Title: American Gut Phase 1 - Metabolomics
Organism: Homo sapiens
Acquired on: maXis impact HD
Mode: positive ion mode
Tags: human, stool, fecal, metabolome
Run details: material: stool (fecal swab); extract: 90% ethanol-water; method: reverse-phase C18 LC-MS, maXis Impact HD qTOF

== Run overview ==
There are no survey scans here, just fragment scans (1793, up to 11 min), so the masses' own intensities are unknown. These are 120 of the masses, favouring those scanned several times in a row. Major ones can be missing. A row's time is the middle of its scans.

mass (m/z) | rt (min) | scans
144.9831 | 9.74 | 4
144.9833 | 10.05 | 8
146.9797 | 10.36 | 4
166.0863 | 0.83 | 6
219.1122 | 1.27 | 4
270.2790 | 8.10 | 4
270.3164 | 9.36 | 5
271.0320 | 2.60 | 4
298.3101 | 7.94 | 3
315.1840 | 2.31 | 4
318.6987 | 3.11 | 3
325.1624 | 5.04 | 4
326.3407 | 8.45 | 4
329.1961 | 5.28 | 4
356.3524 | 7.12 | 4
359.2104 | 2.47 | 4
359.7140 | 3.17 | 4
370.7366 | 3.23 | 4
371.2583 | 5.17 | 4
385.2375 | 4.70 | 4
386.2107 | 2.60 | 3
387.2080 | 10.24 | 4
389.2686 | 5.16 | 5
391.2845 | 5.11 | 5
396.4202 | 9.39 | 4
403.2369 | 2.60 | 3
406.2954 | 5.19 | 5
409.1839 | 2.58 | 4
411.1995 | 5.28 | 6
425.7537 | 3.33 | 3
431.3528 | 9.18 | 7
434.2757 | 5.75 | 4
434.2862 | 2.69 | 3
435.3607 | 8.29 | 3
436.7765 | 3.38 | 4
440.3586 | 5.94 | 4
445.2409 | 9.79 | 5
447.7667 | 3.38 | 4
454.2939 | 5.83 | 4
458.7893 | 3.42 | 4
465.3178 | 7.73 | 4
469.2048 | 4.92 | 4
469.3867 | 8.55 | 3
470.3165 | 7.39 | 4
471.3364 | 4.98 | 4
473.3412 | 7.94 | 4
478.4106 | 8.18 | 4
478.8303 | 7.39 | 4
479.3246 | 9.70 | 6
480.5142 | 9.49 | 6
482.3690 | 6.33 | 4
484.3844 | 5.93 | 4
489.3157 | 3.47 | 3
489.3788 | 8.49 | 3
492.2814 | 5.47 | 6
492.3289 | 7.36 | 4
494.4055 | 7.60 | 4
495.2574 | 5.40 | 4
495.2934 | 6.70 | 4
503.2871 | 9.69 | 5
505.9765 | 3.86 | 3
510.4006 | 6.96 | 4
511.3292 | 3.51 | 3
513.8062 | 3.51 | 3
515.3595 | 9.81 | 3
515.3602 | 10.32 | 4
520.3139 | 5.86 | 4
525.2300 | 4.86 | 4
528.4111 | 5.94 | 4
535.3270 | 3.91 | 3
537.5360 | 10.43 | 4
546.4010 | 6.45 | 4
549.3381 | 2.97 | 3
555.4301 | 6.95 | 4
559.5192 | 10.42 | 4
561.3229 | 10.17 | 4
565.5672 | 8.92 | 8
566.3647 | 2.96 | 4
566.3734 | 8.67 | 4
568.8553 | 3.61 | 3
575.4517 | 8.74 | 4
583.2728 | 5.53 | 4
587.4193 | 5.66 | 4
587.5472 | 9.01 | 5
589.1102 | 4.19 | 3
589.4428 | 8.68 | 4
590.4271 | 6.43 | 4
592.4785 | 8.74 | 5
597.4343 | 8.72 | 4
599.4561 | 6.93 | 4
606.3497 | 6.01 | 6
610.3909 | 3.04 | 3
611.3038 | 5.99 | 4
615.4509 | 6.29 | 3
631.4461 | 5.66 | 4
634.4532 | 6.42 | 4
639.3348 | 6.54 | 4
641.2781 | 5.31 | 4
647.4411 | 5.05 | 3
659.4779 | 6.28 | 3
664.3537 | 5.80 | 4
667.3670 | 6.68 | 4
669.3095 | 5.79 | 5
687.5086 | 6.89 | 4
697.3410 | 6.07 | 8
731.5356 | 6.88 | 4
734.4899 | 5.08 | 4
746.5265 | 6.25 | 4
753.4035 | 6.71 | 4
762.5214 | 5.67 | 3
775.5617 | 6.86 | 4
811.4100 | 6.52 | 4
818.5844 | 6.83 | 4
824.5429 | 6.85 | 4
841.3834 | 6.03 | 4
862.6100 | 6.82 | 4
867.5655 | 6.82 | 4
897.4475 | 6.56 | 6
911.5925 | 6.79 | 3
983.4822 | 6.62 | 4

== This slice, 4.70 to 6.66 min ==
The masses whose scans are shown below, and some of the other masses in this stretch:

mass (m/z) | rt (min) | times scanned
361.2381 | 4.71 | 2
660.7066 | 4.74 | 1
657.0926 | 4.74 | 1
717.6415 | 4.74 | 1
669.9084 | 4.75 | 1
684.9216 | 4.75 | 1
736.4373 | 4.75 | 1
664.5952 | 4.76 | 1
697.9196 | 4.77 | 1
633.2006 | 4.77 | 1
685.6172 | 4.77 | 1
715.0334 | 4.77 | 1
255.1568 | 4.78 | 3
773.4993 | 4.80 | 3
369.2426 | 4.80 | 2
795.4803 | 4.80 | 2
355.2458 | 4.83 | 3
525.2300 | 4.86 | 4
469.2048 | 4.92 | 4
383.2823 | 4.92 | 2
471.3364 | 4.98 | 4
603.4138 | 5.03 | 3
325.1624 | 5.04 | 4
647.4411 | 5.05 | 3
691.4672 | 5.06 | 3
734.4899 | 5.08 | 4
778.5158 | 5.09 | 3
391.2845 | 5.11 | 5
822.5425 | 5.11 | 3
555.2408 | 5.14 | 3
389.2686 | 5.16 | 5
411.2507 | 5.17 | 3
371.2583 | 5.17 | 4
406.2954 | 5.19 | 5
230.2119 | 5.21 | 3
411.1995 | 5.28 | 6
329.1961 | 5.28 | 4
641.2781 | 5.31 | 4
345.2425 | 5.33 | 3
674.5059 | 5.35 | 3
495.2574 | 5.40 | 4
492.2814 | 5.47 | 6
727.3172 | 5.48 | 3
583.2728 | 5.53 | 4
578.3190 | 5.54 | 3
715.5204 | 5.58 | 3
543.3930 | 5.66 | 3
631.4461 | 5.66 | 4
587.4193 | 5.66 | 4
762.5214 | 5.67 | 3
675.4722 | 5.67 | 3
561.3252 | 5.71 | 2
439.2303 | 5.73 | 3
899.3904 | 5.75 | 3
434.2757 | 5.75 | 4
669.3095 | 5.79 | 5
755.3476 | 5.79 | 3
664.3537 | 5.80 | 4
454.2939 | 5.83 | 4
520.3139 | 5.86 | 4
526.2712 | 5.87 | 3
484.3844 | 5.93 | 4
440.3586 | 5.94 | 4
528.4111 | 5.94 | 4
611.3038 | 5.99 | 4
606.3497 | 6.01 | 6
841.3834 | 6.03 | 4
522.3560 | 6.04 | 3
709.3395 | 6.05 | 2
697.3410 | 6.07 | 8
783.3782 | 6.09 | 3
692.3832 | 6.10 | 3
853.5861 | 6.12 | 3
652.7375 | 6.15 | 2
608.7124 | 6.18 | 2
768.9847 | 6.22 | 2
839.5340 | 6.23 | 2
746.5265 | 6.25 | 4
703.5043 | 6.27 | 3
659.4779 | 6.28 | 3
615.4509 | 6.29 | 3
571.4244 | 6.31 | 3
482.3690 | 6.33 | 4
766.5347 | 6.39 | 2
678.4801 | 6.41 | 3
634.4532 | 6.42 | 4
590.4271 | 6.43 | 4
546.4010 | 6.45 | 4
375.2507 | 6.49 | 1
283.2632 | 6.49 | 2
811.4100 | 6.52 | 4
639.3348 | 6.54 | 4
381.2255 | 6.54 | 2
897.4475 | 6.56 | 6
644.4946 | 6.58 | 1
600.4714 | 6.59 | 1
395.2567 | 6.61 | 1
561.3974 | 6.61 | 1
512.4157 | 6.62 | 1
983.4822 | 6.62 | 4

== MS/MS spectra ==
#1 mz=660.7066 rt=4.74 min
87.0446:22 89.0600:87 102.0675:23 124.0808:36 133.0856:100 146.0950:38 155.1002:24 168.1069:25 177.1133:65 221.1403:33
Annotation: Small ions: 89.0600 C4H9O2+, 87.0446 C4H7O2+. Often a marker: 89.0600 (polyethylene glycol unit); isomers are possible.

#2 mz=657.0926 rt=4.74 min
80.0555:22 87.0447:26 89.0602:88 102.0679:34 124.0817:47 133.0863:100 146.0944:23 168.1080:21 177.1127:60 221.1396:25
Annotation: Small ions: 89.0602 C4H9O2+, 87.0447 C4H7O2+. Often a marker: 89.0602 (polyethylene glycol unit); isomers are possible.

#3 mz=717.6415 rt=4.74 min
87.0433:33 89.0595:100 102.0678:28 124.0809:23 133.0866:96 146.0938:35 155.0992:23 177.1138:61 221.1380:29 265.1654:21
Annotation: Small ions: 89.0595 C4H9O2+, 87.0433 C4H7O2+. Often a marker: 89.0595 (polyethylene glycol unit); isomers are possible.

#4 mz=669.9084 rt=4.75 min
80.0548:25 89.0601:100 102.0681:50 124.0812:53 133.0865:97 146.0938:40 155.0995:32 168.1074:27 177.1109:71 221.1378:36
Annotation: Small ions: 89.0601 C4H9O2+. Often a marker: 89.0601 (polyethylene glycol unit); isomers are possible.

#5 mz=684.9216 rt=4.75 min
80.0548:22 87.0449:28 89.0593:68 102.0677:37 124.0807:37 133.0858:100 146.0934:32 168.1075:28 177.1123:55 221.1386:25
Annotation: Small ions: 89.0593 C4H9O2+, 87.0449 C4H7O2+. Often a marker: 89.0593 (polyethylene glycol unit); isomers are possible.

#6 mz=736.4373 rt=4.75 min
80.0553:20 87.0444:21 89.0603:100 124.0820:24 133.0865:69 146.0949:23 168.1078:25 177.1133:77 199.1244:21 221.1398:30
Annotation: Small ions: 89.0603 C4H9O2+, 87.0444 C4H7O2+. Often a marker: 89.0603 (polyethylene glycol unit); isomers are possible.

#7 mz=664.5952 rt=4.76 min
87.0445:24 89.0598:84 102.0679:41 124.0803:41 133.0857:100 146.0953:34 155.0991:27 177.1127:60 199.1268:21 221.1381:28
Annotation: Small ions: 146.0953 C10H12N+, 89.0598 C4H9O2+, 87.0445 C4H7O2+. Often a marker: 89.0598 (polyethylene glycol unit); isomers are possible.

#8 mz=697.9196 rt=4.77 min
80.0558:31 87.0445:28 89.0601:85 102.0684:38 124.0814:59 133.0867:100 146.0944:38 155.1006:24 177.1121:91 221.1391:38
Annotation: Small ions: 89.0601 C4H9O2+, 87.0445 C4H7O2+. Often a marker: 89.0601 (polyethylene glycol unit); isomers are possible.

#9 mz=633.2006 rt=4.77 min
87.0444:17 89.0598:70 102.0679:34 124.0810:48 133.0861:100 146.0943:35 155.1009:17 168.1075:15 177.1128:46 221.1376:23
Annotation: Small ions: 89.0598 C4H9O2+, 87.0444 C4H7O2+. Often a marker: 89.0598 (polyethylene glycol unit); isomers are possible.

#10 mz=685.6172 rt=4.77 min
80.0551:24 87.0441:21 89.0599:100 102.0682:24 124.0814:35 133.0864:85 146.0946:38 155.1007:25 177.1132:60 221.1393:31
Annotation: Small ions: 89.0599 C4H9O2+, 87.0441 C4H7O2+. Often a marker: 89.0599 (polyethylene glycol unit); isomers are possible.

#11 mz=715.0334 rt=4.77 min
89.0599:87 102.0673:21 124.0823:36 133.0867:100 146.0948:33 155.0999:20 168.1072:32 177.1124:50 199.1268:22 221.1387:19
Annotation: Small ions: 89.0599 C4H9O2+. Often a marker: 89.0599 (polyethylene glycol unit); isomers are possible.

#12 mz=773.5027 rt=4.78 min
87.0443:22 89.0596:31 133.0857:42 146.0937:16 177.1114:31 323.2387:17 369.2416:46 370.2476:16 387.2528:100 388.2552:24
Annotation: Best ion formula, uncertain: C48H69O8+. A better scan would help confirm this.
Assigned peaks: 387.2528: C24H35O4+ | 369.2416: C24H33O3+ | 87.0443: C4H7O2+

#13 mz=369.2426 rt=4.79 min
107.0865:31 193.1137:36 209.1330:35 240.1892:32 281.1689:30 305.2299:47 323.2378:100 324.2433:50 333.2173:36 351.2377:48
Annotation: Losses from the precursor: CH2O2 to 323.2378.

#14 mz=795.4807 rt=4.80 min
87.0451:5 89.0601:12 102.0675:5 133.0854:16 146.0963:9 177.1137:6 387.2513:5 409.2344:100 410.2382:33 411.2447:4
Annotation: Best ion formula, uncertain: C48H68NaO8+. This ion alone may not settle the call.

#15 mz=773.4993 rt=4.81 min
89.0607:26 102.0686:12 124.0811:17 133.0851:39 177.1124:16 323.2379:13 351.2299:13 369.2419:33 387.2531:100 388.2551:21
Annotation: Composition C48H69O8+; not identified further. A better scan would help confirm this.
Assigned peaks: 387.2531: C24H35O4+ | 369.2419: C24H33O3+ | 351.2299: C24H31O2+ | 323.2379: C23H31O+

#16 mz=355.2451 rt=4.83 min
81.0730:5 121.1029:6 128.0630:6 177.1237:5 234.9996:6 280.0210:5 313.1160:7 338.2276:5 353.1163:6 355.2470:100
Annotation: Best ion formula, uncertain: C18H36NaO5+. This ion alone may not settle the call.

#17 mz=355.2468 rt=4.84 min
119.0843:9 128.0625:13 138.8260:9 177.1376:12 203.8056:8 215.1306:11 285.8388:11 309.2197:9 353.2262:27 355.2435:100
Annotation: Best ion formula, uncertain: C18H36NaO5+. This ion alone may not settle the call.

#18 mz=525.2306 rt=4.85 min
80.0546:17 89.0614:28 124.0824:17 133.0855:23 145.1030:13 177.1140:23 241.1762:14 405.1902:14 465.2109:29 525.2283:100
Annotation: Best ion formula, uncertain: C24H38NaO11+.

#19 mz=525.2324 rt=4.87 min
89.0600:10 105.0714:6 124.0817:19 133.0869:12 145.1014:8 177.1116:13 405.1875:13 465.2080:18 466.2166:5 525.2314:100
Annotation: Best ion formula, uncertain: C24H38NaO11+. A better scan would help confirm this.

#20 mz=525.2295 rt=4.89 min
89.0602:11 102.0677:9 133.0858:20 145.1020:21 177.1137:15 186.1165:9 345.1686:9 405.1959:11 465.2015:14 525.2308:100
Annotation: Best ion formula, uncertain: C24H38NaO11+. A better scan would help confirm this.

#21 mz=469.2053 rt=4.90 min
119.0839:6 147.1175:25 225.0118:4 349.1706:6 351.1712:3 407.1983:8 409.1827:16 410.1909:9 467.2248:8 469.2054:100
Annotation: Best ion formula, uncertain: C21H34NaO10+. A better scan would help confirm this.

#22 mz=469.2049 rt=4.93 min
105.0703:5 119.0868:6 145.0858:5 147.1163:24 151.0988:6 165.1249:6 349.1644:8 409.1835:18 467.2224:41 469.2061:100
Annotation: Best ion formula, uncertain: C21H34NaO10+.
Assigned peaks: 469.2061: C21H34NaO10+ precursor | 409.1835: C19H30NaO8+ | 349.1644: C19H25O6+ | 165.1249: C9H18NaO+ | 147.1163: C11H15+ | 145.0858: C7H13O3+ | 105.0703: C8H9+

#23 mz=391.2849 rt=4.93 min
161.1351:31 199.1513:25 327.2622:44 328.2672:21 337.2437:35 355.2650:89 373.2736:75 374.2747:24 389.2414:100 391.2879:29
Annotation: Composition C24H39O4+; not identified further. Much of the strong signal is not assigned to this ion.

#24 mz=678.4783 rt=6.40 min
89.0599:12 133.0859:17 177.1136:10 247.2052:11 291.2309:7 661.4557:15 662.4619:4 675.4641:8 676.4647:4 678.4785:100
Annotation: Best ion formula, uncertain: C35H68NO11+.
Assigned peaks: 678.4785: C35H68NO11+ precursor | 291.2309: C19H31O2+ | 247.2052: C17H27O+ | 89.0599: C4H9O2+

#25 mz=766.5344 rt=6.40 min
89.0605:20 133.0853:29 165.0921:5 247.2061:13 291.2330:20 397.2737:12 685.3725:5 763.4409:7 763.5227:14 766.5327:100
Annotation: Ion C39H76NO13+, likely [M+NH4]+ of C39H72O13; structure open.
Structure candidates for C39H72O13 [M+NH4]+, most likely first: CCCCCCCCCc1ccc(OCCOCCOCCOCCOCCOCCOCCOCCOCCOCCOCCOCCO)cc1 47% | other 53%
Assigned peaks: 766.5327: C39H76NO13+ precursor | 397.2737: C26H37O3+ | 291.2330: C19H31O2+ | 247.2061: C17H27O+ | 89.0605: C4H9O2+

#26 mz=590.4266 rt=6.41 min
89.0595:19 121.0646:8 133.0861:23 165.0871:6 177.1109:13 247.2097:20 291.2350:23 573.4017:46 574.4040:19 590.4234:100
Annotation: Ion C31H60NO9+, likely [M+NH4]+ of C31H56O9; structure open.
Structure candidates for C31H56O9 [M+NH4]+, most likely first: CCCCCCC(C)(C)c1ccc(OCCOCCOCCOCCOCCOCCOCCOCCO)cc1 19% | CCCCCCCCCc1ccc(OCCOCCOCCOCCOCCOCCOCCOCCO)cc1 18% | other 63%
Assigned peaks: 590.4234: C31H60NO9+ precursor | 573.4017: C31H57O9+ | 121.0646: C8H9O+

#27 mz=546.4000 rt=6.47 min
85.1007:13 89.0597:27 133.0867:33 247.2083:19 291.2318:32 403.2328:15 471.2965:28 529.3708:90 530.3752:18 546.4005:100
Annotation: Ion C29H56NO8+, likely [M+NH4]+ of C29H52O8; structure open.

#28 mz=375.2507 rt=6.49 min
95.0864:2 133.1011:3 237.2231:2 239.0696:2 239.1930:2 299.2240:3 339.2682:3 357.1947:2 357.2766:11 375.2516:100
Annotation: Composition C21H36NaO4+; not identified further. This ion alone may not settle the call.

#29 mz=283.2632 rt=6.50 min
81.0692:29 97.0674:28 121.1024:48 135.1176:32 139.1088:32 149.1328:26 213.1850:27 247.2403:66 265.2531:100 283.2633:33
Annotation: Composition C18H35O2+; not identified further. A better scan would help confirm this.

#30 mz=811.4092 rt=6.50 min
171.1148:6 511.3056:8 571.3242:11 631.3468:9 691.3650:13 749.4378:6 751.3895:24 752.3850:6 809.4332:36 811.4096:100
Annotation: Best ion formula, uncertain: C39H64NaO16+. A better scan would help confirm this.
Assigned peaks: 811.4096: C39H64NaO16+ precursor | 631.3468: C33H52NaO10+ | 571.3242: C31H48NaO8+

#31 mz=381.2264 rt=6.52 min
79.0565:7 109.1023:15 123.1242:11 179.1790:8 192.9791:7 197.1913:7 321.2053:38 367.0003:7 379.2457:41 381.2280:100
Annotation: Losses from the precursor: C2H4O2 to 321.2053.

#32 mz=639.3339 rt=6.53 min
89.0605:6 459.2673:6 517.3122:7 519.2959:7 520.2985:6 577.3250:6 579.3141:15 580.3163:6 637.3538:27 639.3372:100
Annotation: Best ion formula, uncertain: C31H52NaO12+. A better scan would help confirm this.

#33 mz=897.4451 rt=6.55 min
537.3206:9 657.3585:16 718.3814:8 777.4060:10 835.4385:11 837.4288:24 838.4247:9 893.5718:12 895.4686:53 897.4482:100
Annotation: Best ion formula, uncertain: C43H70NaO18+. A better scan would help confirm this.

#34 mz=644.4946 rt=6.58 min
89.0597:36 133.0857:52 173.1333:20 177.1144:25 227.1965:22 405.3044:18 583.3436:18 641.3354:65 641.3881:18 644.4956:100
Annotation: Best ion formula, uncertain: C32H70NO11+.

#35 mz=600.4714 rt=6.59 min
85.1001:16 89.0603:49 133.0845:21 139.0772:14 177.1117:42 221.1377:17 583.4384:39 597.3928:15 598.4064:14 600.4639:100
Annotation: Composition C30H66NO10+; not identified further. A better scan would help confirm this.

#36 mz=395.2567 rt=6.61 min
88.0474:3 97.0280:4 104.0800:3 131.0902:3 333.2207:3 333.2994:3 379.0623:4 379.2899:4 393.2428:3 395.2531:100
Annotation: Best ion formula, uncertain: C24H36NaO3+. This ion alone may not settle the call.

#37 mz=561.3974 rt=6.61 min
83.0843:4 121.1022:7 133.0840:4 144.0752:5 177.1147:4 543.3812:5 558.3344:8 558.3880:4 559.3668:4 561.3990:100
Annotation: Best ion formula, uncertain: C28H58NaO9+. A better scan would help confirm this.

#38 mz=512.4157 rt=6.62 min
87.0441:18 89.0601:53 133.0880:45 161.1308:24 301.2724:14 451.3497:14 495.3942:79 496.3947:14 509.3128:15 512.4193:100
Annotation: Small ions: 89.0601 C4H9O2+, 87.0441 C4H7O2+. Often a marker: 89.0601 (polyethylene glycol unit); isomers are possible.

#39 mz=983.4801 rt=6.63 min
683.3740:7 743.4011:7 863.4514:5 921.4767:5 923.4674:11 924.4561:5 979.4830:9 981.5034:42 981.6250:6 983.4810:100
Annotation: Best ion formula, uncertain: C47H76NaO20+.

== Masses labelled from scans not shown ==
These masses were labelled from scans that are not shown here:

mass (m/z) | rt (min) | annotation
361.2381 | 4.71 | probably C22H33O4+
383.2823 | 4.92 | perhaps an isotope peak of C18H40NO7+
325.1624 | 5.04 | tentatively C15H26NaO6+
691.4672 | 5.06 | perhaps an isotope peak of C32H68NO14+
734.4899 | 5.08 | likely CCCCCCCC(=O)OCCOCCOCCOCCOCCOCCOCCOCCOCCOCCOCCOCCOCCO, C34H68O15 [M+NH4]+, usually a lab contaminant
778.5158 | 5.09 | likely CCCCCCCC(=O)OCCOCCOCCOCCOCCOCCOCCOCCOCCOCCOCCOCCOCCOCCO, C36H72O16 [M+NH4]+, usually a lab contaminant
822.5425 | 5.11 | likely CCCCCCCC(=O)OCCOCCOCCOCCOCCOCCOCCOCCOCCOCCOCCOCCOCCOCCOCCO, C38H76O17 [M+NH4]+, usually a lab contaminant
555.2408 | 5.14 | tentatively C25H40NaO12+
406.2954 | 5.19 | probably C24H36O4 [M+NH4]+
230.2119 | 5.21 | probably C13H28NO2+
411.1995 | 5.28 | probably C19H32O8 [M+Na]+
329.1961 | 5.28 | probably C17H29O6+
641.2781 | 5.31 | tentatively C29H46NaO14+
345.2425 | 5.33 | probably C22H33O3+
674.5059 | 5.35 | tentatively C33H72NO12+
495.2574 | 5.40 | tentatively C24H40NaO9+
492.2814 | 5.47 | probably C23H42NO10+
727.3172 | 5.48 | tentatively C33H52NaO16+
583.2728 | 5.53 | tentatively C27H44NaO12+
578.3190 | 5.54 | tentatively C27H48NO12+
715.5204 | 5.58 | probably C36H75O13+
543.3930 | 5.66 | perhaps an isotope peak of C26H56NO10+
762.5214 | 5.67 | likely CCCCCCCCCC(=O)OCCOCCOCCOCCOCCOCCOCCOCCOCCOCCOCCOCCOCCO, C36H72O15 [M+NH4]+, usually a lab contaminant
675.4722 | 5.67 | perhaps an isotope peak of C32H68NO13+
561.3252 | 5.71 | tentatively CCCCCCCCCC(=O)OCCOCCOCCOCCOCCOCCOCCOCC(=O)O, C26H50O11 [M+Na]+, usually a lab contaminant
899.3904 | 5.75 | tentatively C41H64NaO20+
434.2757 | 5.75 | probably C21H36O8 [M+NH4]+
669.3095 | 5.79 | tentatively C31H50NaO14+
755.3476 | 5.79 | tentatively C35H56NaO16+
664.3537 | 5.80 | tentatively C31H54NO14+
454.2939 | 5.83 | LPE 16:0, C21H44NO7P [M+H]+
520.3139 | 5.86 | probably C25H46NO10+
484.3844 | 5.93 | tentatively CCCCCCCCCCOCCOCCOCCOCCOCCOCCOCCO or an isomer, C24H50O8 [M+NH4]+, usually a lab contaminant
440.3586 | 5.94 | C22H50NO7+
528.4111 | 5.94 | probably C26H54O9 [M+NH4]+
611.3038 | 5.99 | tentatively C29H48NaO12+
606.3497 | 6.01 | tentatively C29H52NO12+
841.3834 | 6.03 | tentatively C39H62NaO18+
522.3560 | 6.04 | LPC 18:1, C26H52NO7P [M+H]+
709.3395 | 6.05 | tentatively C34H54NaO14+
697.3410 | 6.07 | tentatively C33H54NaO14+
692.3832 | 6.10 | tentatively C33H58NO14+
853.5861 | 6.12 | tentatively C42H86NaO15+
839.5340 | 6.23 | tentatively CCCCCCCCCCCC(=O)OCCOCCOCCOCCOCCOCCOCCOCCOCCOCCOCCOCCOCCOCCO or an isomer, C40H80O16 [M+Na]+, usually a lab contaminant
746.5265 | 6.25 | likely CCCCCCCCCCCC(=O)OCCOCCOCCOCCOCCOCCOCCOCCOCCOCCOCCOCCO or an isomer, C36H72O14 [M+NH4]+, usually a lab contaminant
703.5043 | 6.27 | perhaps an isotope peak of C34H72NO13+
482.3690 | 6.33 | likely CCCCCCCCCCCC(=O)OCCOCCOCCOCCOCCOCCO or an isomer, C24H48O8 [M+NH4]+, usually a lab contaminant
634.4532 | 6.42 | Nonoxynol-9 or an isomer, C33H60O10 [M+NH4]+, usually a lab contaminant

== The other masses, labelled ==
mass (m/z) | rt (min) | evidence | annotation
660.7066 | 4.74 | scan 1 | unassigned
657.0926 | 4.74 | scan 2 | unassigned
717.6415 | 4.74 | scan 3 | unassigned
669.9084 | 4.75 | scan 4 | unassigned
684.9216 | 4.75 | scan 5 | unassigned
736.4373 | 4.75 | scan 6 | unassigned
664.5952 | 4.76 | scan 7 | unassigned
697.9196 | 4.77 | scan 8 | unassigned
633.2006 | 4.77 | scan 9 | unassigned
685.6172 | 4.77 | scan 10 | unassigned
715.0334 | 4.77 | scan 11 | unassigned
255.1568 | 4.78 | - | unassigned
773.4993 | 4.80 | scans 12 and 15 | tentatively C48H69O8+
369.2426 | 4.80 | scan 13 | unassigned
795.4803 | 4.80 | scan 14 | tentatively C48H68NaO8+
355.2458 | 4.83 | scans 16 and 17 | tentatively C18H36NaO5+
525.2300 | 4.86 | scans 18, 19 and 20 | tentatively C24H38NaO11+
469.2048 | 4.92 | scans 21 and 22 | tentatively C21H34NaO10+
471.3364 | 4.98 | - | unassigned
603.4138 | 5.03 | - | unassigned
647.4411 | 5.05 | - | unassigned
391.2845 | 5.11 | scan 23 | probably C24H39O4+ (the spectrum may be mixed)
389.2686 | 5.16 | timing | probably [M+H]+ of the molecule that gives 406.2954 (C24H36O4)
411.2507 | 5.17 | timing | probably [M+Na]+ of the molecule that gives 406.2954 (C24H36O4)
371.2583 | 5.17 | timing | probably [M+H-H2O]+ of the molecule that gives 406.2954 (C24H36O4)
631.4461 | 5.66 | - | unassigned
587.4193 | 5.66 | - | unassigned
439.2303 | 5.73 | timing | probably [M+Na]+ of the molecule that gives 434.2757 (C21H36O8)
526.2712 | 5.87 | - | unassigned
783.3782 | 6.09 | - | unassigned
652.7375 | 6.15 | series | likely an ethoxylated polymer, one of a series with steps of C2H4O
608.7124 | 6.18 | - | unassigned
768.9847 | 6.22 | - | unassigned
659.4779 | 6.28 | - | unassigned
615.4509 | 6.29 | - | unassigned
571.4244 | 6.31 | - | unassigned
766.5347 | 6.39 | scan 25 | probably C39H72O13 [M+NH4]+, in a PEG-type series, so probably a contaminant
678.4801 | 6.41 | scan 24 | tentatively C35H68NO11+, in a PEG-type series, so probably a contaminant
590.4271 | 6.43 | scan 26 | probably C31H56O9 [M+NH4]+, in a PEG-type series, so probably a contaminant
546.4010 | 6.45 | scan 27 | probably C29H52O8 [M+NH4]+, in a PEG-type series, so probably a contaminant
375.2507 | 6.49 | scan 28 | probably C21H36NaO4+
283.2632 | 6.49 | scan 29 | probably C18H35O2+
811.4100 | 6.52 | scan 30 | tentatively C39H64NaO16+
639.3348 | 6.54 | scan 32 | tentatively C31H52NaO12+
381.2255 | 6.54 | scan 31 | unassigned
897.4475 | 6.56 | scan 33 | tentatively C43H70NaO18+
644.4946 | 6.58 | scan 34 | tentatively C32H70NO11+
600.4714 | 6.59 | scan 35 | probably C30H66NO10+
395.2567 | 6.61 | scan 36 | tentatively C24H36NaO3+
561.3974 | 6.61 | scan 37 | tentatively C28H58NaO9+
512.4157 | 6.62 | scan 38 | unassigned
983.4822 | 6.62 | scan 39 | tentatively C47H76NaO20+

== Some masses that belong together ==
- At 5.19 min, 4 masses probably come from one molecule, C24H36O4: 406.2954 [M+NH4]+, 389.2686 [M+H]+, 411.2507 [M+Na]+ and 371.2583 [M+H-H2O]+.
- At 5.75 min, 2 masses probably come from one molecule, C21H36O8: 434.2757 [M+NH4]+ and 439.2303 [M+Na]+.